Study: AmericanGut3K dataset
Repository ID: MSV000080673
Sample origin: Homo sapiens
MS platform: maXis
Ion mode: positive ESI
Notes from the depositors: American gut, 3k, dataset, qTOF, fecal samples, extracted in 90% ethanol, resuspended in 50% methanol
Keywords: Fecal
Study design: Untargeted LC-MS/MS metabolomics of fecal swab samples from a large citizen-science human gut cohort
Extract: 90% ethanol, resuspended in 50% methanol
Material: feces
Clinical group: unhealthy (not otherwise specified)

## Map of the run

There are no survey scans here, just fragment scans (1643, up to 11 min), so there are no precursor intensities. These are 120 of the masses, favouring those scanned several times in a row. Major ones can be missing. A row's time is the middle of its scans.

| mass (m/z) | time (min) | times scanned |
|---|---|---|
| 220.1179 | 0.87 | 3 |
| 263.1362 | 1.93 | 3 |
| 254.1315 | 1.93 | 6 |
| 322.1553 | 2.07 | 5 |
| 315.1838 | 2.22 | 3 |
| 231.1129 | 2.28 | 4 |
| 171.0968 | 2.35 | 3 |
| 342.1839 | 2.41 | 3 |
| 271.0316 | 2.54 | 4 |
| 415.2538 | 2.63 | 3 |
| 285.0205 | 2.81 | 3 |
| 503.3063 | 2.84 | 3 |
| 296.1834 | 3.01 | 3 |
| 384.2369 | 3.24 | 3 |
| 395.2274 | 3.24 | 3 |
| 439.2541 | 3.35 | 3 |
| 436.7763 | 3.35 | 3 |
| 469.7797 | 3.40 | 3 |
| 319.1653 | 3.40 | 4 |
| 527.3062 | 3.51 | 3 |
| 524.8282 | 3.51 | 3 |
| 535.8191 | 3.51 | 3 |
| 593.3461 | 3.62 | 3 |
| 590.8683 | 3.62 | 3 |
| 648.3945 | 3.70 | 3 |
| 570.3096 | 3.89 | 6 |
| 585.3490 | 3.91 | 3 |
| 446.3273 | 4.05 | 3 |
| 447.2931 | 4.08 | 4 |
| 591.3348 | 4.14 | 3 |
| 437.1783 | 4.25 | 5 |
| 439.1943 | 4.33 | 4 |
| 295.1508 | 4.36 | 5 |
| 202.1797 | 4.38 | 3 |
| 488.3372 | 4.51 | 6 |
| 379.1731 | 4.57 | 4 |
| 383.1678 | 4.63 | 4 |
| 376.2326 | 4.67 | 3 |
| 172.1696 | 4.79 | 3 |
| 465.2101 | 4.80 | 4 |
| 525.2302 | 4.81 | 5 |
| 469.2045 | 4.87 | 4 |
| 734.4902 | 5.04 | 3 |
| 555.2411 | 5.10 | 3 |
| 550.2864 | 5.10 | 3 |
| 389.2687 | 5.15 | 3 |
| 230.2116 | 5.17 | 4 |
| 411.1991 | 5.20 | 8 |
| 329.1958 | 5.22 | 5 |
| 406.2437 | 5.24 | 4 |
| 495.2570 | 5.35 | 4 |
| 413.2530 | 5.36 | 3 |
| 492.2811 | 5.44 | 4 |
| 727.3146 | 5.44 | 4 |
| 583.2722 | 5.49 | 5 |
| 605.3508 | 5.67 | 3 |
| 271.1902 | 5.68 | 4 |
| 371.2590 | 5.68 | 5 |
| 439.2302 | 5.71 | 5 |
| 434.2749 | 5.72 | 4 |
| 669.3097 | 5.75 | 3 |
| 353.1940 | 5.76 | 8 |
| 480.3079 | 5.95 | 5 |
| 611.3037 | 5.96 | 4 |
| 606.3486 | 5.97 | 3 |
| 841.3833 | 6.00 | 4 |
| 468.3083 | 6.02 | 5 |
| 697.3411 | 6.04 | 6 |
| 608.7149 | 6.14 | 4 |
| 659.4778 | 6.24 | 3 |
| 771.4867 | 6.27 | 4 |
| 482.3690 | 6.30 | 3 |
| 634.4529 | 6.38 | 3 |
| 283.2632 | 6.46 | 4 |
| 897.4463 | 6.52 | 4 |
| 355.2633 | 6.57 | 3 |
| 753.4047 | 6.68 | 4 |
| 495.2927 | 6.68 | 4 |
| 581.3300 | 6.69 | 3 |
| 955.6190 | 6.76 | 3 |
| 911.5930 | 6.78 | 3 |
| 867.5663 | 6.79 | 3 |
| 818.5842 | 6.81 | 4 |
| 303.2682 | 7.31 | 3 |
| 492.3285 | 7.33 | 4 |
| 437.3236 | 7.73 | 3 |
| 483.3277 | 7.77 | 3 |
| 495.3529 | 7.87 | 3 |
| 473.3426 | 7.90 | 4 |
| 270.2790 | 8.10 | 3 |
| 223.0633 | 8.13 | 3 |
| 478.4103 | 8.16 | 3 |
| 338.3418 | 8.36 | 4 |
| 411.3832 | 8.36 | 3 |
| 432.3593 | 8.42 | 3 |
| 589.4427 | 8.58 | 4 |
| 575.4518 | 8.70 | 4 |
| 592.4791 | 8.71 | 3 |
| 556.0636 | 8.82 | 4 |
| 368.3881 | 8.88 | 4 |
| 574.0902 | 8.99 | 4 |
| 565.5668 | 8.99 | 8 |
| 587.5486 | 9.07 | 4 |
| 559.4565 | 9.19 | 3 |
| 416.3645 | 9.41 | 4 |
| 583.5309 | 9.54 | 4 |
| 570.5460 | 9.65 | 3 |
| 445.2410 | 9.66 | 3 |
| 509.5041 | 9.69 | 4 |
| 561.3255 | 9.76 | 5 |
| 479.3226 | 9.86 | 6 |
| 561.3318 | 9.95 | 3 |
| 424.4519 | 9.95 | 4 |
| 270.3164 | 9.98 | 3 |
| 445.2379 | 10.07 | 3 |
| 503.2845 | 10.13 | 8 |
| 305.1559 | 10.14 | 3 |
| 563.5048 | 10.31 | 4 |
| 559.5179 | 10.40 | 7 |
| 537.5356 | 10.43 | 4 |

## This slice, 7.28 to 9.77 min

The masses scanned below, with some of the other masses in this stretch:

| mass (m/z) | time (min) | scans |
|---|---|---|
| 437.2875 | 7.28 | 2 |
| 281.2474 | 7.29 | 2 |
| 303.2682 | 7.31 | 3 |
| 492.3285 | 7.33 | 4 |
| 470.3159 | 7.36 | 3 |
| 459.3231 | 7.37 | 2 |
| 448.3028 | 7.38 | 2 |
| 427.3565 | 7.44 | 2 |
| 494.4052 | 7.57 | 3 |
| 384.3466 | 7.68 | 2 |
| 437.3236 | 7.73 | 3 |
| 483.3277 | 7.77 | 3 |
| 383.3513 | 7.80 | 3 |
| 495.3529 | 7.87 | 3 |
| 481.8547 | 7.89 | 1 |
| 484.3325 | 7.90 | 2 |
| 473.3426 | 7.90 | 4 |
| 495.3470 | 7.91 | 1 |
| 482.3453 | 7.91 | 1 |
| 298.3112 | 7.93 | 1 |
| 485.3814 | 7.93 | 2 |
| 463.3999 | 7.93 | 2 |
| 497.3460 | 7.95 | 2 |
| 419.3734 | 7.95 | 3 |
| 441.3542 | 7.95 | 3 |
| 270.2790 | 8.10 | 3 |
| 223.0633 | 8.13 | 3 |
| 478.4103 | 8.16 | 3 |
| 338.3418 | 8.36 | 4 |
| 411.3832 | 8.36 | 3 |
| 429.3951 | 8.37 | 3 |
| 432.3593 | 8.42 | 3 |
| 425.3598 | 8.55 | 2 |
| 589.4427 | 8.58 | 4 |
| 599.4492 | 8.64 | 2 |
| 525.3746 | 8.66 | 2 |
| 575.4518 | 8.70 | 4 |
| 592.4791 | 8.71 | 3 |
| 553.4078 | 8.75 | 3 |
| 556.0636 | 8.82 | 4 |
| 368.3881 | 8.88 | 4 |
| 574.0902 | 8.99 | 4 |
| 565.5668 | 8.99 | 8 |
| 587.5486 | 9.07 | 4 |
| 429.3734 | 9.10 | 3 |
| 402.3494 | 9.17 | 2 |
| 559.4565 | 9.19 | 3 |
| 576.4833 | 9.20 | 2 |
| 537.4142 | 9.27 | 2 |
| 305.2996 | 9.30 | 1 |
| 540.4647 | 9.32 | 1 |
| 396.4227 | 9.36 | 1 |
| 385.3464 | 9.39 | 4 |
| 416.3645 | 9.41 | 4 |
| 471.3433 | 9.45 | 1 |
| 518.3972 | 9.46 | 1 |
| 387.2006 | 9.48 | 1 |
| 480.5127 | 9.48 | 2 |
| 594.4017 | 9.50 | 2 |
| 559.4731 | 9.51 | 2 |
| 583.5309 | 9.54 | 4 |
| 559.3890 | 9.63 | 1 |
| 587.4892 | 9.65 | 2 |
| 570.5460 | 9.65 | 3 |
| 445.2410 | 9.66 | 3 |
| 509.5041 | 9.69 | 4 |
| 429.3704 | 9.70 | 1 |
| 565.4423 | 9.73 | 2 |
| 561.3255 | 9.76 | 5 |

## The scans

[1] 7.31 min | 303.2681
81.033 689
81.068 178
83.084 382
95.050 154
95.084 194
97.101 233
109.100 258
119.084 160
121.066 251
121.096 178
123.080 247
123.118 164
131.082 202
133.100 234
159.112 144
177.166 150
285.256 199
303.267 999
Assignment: Ion formula C21H35O+; adduct and structure open.

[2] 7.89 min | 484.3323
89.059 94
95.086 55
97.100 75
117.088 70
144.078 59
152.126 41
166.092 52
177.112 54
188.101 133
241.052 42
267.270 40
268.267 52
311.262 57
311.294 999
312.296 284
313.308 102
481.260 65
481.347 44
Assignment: By mass alone: 97.100 C7H13+, 95.086 C7H11+, 89.059 C4H9O2+. Formula: undetermined. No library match.

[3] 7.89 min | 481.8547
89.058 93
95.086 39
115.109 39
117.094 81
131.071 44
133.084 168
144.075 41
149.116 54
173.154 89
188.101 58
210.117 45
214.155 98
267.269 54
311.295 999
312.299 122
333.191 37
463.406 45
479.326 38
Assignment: By mass alone: 173.154 C10H21O2+, 149.116 C7H17O3+. Formula: undetermined. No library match.

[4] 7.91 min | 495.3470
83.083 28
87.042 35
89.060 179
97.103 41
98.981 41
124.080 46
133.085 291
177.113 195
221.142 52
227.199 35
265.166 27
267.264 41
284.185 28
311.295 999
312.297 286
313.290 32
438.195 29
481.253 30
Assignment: Ion formula probably C32H47O4+. A better scan would help confirm this.

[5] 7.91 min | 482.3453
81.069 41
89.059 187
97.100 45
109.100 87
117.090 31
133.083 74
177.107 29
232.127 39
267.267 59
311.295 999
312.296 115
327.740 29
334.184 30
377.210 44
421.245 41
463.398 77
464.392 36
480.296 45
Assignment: By mass alone: 109.100 C8H13+, 89.059 C4H9O2+. Commonly read as 89.059 (polyethylene glycol unit), though other structures fit. Formula: undetermined. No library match.

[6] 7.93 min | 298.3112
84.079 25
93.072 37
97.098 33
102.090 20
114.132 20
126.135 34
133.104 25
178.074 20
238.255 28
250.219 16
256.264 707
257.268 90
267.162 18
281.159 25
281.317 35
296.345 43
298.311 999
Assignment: Neutral losses: C3H6 to 256.264. Ion C19H40NO+, likely [M+H]+ of C19H39NO; structure open. Likely class: Fatty Acyls. A better scan would help confirm this.
Ranked candidates for C19H39NO [M+H]+:
- Hexadecanoic acid propylamide, CCCCCCCCCCCCCCCC(=O)NCCC (0.10)
- other (0.90)

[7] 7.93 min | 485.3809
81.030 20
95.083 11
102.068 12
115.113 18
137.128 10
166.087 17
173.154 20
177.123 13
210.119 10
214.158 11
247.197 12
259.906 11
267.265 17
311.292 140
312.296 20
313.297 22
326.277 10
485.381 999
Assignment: Ion formula probably C28H53O6+. A better scan would help confirm this.
Ranked candidates for C28H52O6 [M+H]+:
- C=C(C)C(=O)OCCOCCOCCOC(=O)CCCCCCCCCCCCCCCCC (0.20)
- other (0.80)

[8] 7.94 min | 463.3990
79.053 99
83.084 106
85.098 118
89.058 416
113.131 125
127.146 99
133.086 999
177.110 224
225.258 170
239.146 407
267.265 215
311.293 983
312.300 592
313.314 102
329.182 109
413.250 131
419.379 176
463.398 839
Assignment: Ion formula C26H55O6+; adduct and structure open. A better scan would help confirm this.

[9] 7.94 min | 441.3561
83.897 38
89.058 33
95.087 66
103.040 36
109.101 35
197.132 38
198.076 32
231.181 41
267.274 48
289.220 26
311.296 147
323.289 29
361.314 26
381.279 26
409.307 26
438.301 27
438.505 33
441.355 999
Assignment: Ion formula probably C26H49O5+. A better scan would help confirm this.

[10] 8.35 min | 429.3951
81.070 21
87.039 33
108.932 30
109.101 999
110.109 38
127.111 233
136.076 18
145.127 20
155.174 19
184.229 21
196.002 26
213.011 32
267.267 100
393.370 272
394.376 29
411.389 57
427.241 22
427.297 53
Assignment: Ion C26H53O4+, likely [M+H]+ of C26H52O4; structure open. Likely class: Fatty Acyls.

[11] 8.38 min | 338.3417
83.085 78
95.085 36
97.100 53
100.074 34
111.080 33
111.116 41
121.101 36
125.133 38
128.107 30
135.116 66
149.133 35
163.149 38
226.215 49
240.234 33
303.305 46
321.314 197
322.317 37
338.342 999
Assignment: Ion C22H44NO+, likely [M+H]+ of C22H43NO; structure open. Likely class: Fatty Acyls.

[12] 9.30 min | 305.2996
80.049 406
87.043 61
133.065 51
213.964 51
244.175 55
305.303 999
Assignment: By mass alone: 87.043 C4H7O2+, 80.049 C5H6N+. Formula: undetermined. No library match.

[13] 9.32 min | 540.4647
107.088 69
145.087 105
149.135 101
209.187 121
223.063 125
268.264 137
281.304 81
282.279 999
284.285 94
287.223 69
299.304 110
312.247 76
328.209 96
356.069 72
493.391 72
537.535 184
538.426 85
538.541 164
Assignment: Ion C32H62NO5+, likely [M+H]+ of C32H61NO5; structure open. Likely class: Carboxylic acids and derivatives. A better scan would help confirm this.
Ranked candidates for C32H61NO5 [M+H]+:
- CC(C)CCCCCCCCCCC(=O)OC(CCCCCCCCCCC(C)C)CC(=O)NCC(=O)O (0.09)
- CCCCCCCCCCCCCC(=O)OC(CCCCCCCCCCCCC)CC(=O)NCC(=O)O (in silico) (0.07)
- other (0.84)

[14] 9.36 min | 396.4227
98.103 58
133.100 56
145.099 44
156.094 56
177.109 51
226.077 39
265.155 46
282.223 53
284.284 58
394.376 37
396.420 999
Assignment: Ion formula probably C26H54NO+. A better scan would help confirm this.

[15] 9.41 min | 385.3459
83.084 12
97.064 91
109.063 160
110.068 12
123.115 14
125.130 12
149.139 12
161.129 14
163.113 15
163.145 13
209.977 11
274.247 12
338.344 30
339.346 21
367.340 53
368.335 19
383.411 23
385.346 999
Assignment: Ion formula C27H45O+; adduct and structure open.

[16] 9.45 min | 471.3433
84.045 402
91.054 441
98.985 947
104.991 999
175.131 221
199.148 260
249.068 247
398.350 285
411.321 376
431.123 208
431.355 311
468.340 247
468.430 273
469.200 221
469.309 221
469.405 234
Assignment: Neutral losses: C2H4O2 to 411.321. By mass alone: 91.054 C7H7+, 84.045 C4H6NO+. Commonly read as 91.054 (benzyl or tropylium), 84.045 (glutamate or glutamine fragment), though other structures fit. Formula: undetermined. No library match.

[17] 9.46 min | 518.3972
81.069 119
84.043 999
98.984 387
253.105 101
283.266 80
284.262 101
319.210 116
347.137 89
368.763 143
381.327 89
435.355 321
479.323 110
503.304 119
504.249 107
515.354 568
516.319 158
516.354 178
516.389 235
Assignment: Ion formula probably C33H53NNaO2+. This ion alone may not settle the call. Some main peaks are unassigned, so the spectrum may be mixed.

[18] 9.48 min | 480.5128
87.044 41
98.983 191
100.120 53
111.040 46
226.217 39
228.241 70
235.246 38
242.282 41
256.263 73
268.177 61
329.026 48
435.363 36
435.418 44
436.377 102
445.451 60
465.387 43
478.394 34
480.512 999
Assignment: Ion formula probably C32H66NO+.

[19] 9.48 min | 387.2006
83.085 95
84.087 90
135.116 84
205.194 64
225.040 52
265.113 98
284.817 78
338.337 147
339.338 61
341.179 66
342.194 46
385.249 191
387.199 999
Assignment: By mass alone: 135.116 C10H15+, 83.085 C6H11+. Formula: undetermined. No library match.

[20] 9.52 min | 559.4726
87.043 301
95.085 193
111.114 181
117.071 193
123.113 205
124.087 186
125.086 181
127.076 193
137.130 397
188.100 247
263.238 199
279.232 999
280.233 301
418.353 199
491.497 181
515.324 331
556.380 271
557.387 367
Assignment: Ion formula probably C36H63O4+. A better scan would help confirm this.

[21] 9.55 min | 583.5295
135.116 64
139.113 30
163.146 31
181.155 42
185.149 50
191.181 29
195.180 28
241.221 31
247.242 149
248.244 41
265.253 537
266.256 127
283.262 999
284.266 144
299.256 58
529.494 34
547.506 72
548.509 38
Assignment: Ion C36H71O5+, likely [M+H]+ of C36H70O5; structure open. Likely class: Fatty Acyls.
Ranked candidates for C36H70O5 [M+H]+:
- 12-(12-hydroxyoctadecanoyloxy)octadecanoic acid, CCCCCCC(O)CCCCCCCCCCC(=O)OC(CCCCCC)CCCCCCCCCCC(=O)O (0.13)
- 12-(7-hydroxyoctadecanoyloxy)octadecanoic acid, CCCCCCCCCCCC(O)CCCCCC(=O)OC(CCCCCC)CCCCCCCCCCC(=O)O (0.06)
- other (0.81)

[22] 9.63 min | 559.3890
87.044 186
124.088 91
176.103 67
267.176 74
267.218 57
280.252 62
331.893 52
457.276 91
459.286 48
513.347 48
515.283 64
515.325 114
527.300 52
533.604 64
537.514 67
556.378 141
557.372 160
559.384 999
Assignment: Neutral losses: C2H6O to 513.347. By mass alone: 87.044 C4H7O2+. Formula: undetermined. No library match.

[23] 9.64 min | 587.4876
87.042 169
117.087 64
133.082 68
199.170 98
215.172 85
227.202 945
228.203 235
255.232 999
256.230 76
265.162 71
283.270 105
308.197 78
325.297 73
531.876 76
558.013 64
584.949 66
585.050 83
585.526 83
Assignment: Ion formula probably C34H67O7+. A better scan would help confirm this.

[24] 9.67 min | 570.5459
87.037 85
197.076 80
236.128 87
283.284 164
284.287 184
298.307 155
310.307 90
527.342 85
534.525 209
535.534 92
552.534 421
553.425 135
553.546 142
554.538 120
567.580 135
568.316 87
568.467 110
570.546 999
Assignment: Neutral losses: H2O to 552.534, 2 H2O to 534.525. Assigned ions: 552.534 C35H70NO3+, 534.525 C35H68NO2+. Ion formula probably C35H72NO4+.

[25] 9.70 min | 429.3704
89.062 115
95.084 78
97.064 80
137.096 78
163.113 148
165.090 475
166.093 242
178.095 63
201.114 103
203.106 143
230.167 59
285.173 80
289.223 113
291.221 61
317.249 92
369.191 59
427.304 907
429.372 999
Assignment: Ion formula C29H49O2+; adduct and structure open. A better scan would help confirm this.

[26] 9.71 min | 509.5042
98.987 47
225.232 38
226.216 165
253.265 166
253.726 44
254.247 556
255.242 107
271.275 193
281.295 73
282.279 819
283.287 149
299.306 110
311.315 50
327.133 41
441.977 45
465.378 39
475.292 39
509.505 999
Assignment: Likely N-[2-(tetradecanoylamino)ethyl]hexadecanamide, CCCCCCCCCCCCCCCC(=O)NCCNC(=O)CCCCCCCCCCCCC or a close isomer (C32H64N2O2, [M+H]+). Likely class: Fatty Acyls.

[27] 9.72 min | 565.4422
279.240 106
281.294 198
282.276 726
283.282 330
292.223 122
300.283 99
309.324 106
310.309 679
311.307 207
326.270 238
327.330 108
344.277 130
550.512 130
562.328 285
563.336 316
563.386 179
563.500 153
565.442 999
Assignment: Ion formula probably C32H62NaO6+. This ion alone may not settle the call. Some main peaks are unassigned, so the spectrum may be mixed.

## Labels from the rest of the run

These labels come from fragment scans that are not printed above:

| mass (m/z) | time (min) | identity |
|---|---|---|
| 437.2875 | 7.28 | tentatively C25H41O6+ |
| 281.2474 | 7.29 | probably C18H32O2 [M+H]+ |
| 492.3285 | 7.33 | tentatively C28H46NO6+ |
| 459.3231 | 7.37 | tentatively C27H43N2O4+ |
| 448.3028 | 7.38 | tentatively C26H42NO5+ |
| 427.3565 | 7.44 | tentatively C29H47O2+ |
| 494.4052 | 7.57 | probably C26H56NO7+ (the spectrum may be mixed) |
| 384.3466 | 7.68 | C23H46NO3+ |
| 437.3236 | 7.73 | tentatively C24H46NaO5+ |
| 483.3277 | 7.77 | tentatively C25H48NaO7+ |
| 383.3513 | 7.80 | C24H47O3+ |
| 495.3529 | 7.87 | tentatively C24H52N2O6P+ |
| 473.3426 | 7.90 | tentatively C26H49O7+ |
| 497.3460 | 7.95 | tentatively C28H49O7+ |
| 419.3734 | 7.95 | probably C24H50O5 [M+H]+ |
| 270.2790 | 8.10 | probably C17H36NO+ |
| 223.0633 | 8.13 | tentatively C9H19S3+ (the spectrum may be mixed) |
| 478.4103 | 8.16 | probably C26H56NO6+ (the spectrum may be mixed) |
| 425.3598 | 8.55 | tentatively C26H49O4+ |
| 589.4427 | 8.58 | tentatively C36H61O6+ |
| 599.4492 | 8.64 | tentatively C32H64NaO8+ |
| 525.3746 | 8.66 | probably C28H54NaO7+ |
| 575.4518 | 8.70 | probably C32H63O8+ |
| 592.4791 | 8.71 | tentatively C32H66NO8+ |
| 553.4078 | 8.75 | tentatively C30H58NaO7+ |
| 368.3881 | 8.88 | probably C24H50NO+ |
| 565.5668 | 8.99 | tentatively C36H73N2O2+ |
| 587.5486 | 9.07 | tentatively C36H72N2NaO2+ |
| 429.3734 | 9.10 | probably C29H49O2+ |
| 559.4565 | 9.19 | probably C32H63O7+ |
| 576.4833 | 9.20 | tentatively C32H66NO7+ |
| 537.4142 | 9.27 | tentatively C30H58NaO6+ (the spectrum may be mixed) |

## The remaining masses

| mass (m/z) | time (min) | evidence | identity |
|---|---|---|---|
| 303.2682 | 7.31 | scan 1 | C21H35O+ |
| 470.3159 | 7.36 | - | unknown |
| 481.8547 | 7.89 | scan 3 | unknown |
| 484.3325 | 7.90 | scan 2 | unknown |
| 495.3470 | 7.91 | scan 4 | tentatively C32H47O4+ |
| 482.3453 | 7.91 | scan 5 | unknown |
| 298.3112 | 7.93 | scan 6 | probably C19H39NO [M+H]+ |
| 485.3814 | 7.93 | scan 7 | tentatively C28H53O6+ |
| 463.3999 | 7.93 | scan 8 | probably C26H55O6+ |
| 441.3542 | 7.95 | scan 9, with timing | tentatively C26H49O5+, though it may just be [M+Na]+ of the molecule that gives 419.3734 (C24H50O5) |
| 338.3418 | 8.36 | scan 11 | probably C22H43NO [M+H]+ |
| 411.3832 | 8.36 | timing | probably [M+H-H2O]+ of the molecule that gives 429.3951 (C26H52O4) |
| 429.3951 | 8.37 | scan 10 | probably C26H52O4 [M+H]+ |
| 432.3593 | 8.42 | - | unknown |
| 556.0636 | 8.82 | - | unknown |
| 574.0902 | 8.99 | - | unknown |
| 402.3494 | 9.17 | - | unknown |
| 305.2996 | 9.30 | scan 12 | unknown |
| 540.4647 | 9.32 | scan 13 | probably C32H61NO5 [M+H]+ |
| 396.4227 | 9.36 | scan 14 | tentatively C26H54NO+ |
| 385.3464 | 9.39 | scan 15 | C27H45O+ |
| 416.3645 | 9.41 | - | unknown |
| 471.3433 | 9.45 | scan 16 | unknown |
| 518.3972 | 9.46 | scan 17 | tentatively C33H53NNaO2+ (the spectrum may be mixed) |
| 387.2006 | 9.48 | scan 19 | unknown |
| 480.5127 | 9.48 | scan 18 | tentatively C32H66NO+ |
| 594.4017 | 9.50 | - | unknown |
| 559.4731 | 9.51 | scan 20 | tentatively C36H63O4+ |
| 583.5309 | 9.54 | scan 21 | probably C36H70O5 [M+H]+ |
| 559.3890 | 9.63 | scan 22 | unknown |
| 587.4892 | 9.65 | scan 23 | tentatively C34H67O7+ |
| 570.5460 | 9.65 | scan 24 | tentatively C35H72NO4+ |
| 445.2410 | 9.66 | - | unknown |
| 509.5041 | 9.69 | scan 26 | likely N-[2-(tetradecanoylamino)ethyl]hexadecanamide or an isomer, C32H64N2O2 [M+H]+, usually a lab contaminant |
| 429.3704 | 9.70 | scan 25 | probably C29H49O2+ |
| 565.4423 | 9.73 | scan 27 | tentatively C32H62NaO6+ (the spectrum may be mixed) |
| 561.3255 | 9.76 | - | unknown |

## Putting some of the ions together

- At 8.37 min, 2 masses probably come from one molecule, C26H52O4: 429.3951 [M+H]+ and 411.3832 [M+H-H2O]+.